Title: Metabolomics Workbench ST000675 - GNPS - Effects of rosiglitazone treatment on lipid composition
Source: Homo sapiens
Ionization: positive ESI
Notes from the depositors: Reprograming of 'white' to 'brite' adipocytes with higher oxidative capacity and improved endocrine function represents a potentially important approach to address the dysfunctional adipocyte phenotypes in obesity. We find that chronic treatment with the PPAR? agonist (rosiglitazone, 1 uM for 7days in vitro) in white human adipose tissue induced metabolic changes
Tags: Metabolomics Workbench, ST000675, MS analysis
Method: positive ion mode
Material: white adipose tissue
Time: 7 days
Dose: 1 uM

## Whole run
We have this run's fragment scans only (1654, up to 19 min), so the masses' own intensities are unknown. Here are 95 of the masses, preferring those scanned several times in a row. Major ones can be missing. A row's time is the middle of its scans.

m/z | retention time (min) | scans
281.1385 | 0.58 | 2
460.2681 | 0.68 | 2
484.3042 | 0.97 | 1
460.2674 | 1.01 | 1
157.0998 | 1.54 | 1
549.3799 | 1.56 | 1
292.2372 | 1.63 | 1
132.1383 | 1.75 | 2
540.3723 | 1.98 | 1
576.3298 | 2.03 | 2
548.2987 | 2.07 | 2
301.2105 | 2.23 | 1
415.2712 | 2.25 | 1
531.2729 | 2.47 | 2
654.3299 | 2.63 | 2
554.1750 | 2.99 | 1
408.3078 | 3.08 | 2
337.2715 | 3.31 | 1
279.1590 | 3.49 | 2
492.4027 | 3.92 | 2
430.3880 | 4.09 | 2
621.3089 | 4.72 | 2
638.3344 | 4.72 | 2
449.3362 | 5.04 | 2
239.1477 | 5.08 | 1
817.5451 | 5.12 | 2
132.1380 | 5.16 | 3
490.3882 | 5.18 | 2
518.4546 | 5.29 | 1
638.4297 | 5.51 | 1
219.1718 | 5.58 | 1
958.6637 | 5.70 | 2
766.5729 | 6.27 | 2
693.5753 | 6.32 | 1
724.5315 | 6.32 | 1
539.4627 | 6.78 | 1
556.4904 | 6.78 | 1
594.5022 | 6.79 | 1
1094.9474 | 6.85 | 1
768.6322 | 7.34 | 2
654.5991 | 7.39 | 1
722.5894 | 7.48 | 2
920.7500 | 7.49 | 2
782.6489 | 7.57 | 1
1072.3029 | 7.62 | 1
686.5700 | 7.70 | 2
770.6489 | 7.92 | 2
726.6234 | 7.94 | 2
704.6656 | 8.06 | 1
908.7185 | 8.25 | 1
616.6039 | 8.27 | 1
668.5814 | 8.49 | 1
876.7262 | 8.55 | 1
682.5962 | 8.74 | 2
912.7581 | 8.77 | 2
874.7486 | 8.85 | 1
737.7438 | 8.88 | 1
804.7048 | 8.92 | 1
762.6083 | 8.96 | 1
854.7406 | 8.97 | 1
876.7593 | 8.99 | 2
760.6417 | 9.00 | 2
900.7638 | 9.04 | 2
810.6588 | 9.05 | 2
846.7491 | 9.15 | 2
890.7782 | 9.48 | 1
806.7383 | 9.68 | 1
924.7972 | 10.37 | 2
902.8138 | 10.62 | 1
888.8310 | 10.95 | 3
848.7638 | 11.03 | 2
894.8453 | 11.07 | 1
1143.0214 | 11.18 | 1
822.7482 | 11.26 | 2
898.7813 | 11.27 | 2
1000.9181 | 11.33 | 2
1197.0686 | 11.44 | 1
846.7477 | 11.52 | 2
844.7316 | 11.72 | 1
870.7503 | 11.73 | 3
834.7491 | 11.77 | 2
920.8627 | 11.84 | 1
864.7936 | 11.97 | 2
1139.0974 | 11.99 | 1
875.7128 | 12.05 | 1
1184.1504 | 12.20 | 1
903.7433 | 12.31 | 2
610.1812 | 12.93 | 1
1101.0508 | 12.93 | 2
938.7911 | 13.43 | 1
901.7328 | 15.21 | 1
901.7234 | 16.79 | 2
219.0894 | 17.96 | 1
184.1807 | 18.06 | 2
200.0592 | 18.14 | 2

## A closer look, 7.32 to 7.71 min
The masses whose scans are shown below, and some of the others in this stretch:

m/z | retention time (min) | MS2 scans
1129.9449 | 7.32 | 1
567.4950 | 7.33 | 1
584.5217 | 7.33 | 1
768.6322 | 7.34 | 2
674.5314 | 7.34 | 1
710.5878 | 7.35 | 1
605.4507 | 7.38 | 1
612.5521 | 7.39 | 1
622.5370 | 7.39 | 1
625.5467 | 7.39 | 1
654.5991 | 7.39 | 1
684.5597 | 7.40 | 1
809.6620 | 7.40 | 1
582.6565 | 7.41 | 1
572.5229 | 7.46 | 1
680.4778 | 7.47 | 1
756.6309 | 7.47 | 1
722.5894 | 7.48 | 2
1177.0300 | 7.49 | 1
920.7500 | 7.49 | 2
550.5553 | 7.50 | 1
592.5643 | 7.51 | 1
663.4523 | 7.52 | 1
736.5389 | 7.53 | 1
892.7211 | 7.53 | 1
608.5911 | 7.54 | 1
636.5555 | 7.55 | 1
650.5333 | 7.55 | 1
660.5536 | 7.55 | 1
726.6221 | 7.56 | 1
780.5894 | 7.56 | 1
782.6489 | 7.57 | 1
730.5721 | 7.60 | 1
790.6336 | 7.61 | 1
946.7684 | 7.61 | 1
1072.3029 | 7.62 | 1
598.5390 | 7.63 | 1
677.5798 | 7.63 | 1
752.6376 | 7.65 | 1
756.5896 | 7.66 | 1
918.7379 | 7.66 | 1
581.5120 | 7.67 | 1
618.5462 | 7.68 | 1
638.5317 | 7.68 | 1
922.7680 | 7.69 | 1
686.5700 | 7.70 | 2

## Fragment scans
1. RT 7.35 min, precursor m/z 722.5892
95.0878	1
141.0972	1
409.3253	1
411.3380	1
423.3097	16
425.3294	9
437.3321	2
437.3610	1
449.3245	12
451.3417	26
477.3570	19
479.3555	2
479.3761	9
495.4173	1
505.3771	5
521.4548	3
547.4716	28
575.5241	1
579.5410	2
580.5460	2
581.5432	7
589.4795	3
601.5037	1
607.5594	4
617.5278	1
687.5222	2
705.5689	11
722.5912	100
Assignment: Precursor loses NH3 to 705.5689. Formula candidates: C43H80NO7+ 0.42.

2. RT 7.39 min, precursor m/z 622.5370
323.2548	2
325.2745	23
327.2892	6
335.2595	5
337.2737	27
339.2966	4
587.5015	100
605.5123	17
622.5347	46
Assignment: Fragments are those of a diacylglycerol. Mass fits DG 17:1_18:2, C38H68O5, as [M+NH4]+.
Fragment ions:
- 325.2745 = C20H37O3+
- 327.2892 = C20H39O3+
- 335.2595 = C21H35O3+
- 337.2737 = C21H37O3+
- 587.5015 = C38H67O4+
- 605.5123 = C38H69O5+

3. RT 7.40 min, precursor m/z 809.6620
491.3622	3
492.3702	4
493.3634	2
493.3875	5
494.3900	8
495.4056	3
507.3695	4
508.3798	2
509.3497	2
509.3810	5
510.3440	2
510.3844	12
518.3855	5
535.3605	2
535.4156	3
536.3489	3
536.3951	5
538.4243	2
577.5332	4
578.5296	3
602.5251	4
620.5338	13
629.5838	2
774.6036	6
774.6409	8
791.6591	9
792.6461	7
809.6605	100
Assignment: Precursor loses NH3 to 792.6461, H2O to 791.6591.

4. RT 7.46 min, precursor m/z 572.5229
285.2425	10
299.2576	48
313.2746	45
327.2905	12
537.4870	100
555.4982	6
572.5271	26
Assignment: Lipid: DG 15:0_16:0 (C34H66O5, [M+NH4]+). Branching and the place of the chain on the backbone are not determined.
Fragment ions:
- 285.2425 = C17H33O3+
- 299.2576 = C18H35O3+
- 313.2746 = C19H37O3+
- 327.2905 = C20H39O3+
- 537.4870 = C34H65O4+
- 555.4982 = C34H67O5+
- 572.5271 = C34H70NO5+ precursor

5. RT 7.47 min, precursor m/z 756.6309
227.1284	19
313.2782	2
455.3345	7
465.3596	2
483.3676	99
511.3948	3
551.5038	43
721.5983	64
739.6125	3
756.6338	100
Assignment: Best ion formula, uncertain: C44H86NO8+.
Fragment ions:
- 227.1284 = C12H19O4+
- 455.3345 = C26H47O6+
- 483.3676 = C28H51O6+
- 551.5038 = C35H67O4+
- 721.5983 = C44H81O7+
- 756.6338 = C44H86NO8+ precursor

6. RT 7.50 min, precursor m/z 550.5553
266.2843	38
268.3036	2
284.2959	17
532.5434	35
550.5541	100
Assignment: Composition C36H72NO2+; not identified further.
Fragment ions:
- 266.2843 = C18H36N+
- 284.2959 = C18H38NO+
- 532.5434 = C36H70NO+
- 550.5541 = C36H72NO2+ precursor

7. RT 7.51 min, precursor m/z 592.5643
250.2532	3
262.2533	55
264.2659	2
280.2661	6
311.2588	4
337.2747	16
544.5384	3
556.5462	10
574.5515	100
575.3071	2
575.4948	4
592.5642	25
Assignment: Composition C38H74NO3+; not identified further.

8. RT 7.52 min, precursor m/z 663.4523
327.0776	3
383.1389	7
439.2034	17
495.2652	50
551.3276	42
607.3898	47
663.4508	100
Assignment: [M+H]+, C42H63O4P, CC(C)(C)c1ccc(OP(=O)(Oc2ccc(C(C)(C)C)cc2C(C)(C)C)Oc2ccc(C(C)(C)C)cc2C(C)(C)C)c(C(C)(C)C)c1, Tris(2,4-di-tert-butylphenyl)phosphate [level 2].
Fragment ions:
- 383.1389 = C22H24O4P+
- 439.2034 = C26H32O4P+
- 495.2652 = C30H40O4P+
- 551.3276 = C34H48O4P+
- 607.3898 = C38H56O4P+
- 663.4508 = C42H64O4P+ precursor

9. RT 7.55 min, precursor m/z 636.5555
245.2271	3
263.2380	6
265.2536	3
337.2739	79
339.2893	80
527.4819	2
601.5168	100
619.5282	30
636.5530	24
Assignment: DG 18:1_18:2, C39H70O5, [M+NH4]+; diacylglycerol by its class-specific fragments. Chain lengths come from the fragments; sn-positions and double-bond positions are open.
Fragment ions:
- 263.2380 = C18H31O+
- 337.2739 = C21H37O3+
- 339.2893 = C21H39O3+
- 601.5168 = C39H69O4+
- 619.5282 = C39H71O5+
- 636.5530 = C39H74NO5+ precursor

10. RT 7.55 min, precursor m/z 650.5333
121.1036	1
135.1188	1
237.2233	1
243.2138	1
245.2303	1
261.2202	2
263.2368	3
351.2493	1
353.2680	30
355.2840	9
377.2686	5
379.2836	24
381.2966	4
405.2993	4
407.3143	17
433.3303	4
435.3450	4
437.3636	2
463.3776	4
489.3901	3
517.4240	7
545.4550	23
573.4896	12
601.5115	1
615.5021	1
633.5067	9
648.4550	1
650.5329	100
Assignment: C39H72NO6+; most likely C39H68O6 as [M+NH4]+. No structure assigned.
Fragment ions:
- 261.2202 = C18H29O+
- 263.2368 = C18H31O+
- 353.2680 = C21H37O4+
- 355.2840 = C21H39O4+
- 377.2686 = C23H37O4+
- 379.2836 = C23H39O4+
- 405.2993 = C25H41O4+
- 407.3143 = C25H43O4+
- 433.3303 = C27H45O4+
- 435.3450 = C27H47O4+
- 437.3636 = C27H49O4+
- 463.3776 = C29H51O4+
- 517.4240 = C33H57O4+
- 545.4550 = C35H61O4+
- 573.4896 = C37H65O4+
- 633.5067 = C39H69O6+
- 650.5329 = C39H72NO6+ precursor

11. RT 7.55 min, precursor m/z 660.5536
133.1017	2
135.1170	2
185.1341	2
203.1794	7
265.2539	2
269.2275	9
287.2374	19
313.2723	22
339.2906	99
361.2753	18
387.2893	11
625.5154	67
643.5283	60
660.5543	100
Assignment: Level 3: DG 38:5 | C41H70O5 | [M+NH4]+. Sum composition; the individual chains are not resolved.
Fragment ions:
- 203.1794 = C15H23+
- 269.2275 = C20H29+
- 287.2374 = C20H31O+
- 313.2723 = C19H37O3+
- 339.2906 = C21H39O3+
- 361.2753 = C23H37O3+
- 387.2893 = C25H39O3+
- 643.5283 = C41H71O5+
- 660.5543 = C41H74NO5+ precursor

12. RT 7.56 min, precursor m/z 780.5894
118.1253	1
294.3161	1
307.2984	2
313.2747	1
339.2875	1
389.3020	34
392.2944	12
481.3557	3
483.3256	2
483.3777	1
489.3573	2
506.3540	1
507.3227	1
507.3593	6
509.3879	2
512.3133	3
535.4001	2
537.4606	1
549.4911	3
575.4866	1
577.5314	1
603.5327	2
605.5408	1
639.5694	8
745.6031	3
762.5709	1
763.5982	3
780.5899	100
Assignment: Composition C45H83NO7P+; not identified further.

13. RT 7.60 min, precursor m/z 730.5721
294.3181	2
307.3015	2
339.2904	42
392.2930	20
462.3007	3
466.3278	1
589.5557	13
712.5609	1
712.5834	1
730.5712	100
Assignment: Tentatively the lipid PE O-36:2 (C41H80NO7P, [M+H]+).
Fragment ions:
- 294.3181 = C20H40N+
- 307.3015 = C21H39O+
- 339.2904 = C21H39O3+
- 462.3007 = C23H45NO6P+
- 589.5557 = C39H73O3+
- 730.5712 = C41H81NO7P+ precursor

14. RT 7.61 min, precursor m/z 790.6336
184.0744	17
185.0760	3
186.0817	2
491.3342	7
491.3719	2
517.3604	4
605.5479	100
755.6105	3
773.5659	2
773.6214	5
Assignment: Composition C44H89NO8P+; not identified further.
Fragment ions:
- 184.0744 = C5H15NO4P+
- 605.5479 = C39H73O4+

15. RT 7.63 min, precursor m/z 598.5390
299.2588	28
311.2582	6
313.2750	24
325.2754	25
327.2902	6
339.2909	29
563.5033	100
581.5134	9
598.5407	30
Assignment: [M+NH4]+ of DG 33:1, C36H68O5 (rule-based lipid annotation).
Fragment ions:
- 299.2588 = C18H35O3+
- 311.2582 = C19H35O3+
- 313.2750 = C19H37O3+
- 325.2754 = C20H37O3+
- 327.2902 = C20H39O3+
- 339.2909 = C21H39O3+
- 563.5033 = C36H67O4+
- 581.5134 = C36H69O5+
- 598.5407 = C36H72NO5+ precursor

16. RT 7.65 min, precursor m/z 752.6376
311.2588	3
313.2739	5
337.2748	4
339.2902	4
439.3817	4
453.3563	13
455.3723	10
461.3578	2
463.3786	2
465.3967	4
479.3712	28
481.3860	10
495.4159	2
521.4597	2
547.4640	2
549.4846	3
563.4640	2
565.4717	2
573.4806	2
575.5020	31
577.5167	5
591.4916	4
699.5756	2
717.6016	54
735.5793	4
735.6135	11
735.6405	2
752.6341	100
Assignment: Precursor loses NH3 to 735.6135, H2O + NH3 to 717.6016. Formula candidates: C45H86NO7+ 0.89. Assuming C45H86NO7+: fragments: 735.6135 C45H83O7+, 717.6016 C45H81O6+, 577.5167 C37H69O4+, 575.5020 C37H67O4+, 481.3860 C29H53O5+, 479.3712 C29H51O5+, 465.3967 C29H53O4+, 455.3723 C27H51O5+, 453.3563 C27H49O5+, 439.3817 C27H51O4+, 339.2902 C21H39O3+, 337.2748 C21H37O3+, 313.2739 C19H37O3+, 311.2588 C19H35O3+.

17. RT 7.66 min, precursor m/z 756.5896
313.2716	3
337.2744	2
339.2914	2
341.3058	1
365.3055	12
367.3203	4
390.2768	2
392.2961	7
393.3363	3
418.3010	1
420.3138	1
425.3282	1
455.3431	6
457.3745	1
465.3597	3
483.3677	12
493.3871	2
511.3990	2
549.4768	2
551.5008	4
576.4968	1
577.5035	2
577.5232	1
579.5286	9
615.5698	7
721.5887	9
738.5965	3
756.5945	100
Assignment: Composition C43H83NO7P+; not identified further. Likely class: Glycerophospholipids. A better scan would help confirm this.
Fragment ions:
- 337.2744 = C21H37O3+
- 339.2914 = C21H39O3+
- 341.3058 = C21H41O3+
- 365.3055 = C23H41O3+
- 367.3203 = C23H43O3+
- 390.2768 = C20H41NO4P+
- 393.3363 = C25H45O3+
- 420.3138 = C25H42NO4+
- 577.5232 = C37H69O4+
- 615.5698 = C41H75O3+
- 756.5945 = C43H83NO7P+ precursor

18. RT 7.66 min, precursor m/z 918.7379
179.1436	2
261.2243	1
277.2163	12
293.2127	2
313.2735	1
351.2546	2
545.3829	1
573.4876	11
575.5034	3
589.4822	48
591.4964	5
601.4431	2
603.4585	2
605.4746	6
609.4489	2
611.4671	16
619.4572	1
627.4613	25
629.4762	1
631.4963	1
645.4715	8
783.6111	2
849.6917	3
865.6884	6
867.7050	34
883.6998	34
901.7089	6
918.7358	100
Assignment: Best ion formula, uncertain: C55H100NO9+.
Fragment ions:
- 179.1436 = C12H19O+
- 277.2163 = C18H29O2+
- 293.2127 = C18H29O3+
- 351.2546 = C21H35O4+
- 573.4876 = C37H65O4+
- 575.5034 = C37H67O4+
- 589.4822 = C37H65O5+
- 591.4964 = C37H67O5+
- 605.4746 = C37H65O6+
- 645.4715 = C39H65O7+
- 865.6884 = C55H93O7+
- 883.6998 = C55H95O8+
- 901.7089 = C55H97O9+
- 918.7358 = C55H100NO9+ precursor

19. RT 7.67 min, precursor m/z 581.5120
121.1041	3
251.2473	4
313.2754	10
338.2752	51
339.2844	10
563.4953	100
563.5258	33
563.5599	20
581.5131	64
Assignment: Comes out with scan 15, and together they fit one molecule, C36H68O5, as [M+NH4]+ there and [M+H]+ here. That would make the ion C36H69O5+.

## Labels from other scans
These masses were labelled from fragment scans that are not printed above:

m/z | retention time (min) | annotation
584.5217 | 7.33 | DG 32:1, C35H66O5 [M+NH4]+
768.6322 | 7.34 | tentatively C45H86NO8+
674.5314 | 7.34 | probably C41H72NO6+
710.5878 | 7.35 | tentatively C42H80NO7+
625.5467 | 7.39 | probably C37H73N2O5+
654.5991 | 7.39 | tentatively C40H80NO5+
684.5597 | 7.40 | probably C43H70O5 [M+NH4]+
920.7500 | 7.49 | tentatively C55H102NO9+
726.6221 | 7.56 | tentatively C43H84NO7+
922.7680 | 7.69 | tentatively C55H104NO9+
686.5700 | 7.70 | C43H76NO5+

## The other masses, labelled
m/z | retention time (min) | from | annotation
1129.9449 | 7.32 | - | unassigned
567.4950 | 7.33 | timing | probably [M+H]+ of the molecule that gives 584.5217 (DG 32:1)
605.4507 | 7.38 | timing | probably [M+K]+ of the molecule that gives 584.5217 (DG 32:1)
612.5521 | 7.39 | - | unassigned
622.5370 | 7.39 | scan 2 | DG 17:1_18:2, C38H68O5 [M+NH4]+
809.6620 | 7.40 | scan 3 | unassigned
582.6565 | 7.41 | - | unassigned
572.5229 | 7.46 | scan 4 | DG 15:0_16:0, C34H66O5 [M+NH4]+
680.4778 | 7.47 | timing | probably [M+NH4]+ of the molecule that gives 663.4523 (putatively Tris(2,4-di-tert-butylphenyl)phosphate), usually a lab contaminant
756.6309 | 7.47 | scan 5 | tentatively C44H86NO8+
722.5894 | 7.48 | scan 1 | unassigned
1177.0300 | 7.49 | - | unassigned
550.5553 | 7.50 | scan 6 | C36H72NO2+
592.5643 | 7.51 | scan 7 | probably C38H74NO3+
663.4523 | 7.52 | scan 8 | putatively Tris(2,4-di-tert-butylphenyl)phosphate, C42H63O4P [M+H]+, usually a lab contaminant
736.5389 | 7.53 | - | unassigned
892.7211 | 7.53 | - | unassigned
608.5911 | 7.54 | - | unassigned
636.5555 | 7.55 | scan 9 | DG 18:1_18:2, C39H70O5 [M+NH4]+
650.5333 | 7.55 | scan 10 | probably C39H68O6 [M+NH4]+
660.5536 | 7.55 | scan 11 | DG 38:5, C41H70O5 [M+NH4]+
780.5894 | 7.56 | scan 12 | probably C45H83NO7P+
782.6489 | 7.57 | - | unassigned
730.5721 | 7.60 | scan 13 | tentatively PE O-36:2, C41H80NO7P [M+H]+
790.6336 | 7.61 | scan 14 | C44H89NO8P+
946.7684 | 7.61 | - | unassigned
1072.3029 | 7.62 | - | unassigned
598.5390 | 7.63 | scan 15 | DG 33:1, C36H68O5 [M+NH4]+
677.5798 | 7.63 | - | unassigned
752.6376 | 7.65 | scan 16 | unassigned
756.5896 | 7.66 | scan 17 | probably C43H83NO7P+
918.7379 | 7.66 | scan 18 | tentatively C55H100NO9+
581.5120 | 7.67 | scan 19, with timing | probably [M+H]+ of the molecule that gives 598.5390 (DG 33:1)
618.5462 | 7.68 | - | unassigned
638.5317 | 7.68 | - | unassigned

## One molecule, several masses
- At 7.33 min, 3 masses probably come from one molecule, DG 32:1 (C35H66O5): 584.5217 [M+NH4]+, 567.4950 [M+H]+ and 605.4507 [M+K]+.
- At 7.52 min, 2 masses probably come from one molecule, putatively Tris(2,4-di-tert-butylphenyl)phosphate (C42H63O4P), usually a lab contaminant: 663.4523 [M+H]+ and 680.4778 [M+NH4]+.
- At 7.63 min, 2 masses probably come from one molecule, DG 33:1 (C36H68O5): 598.5390 [M+NH4]+ and 581.5120 [M+H]+.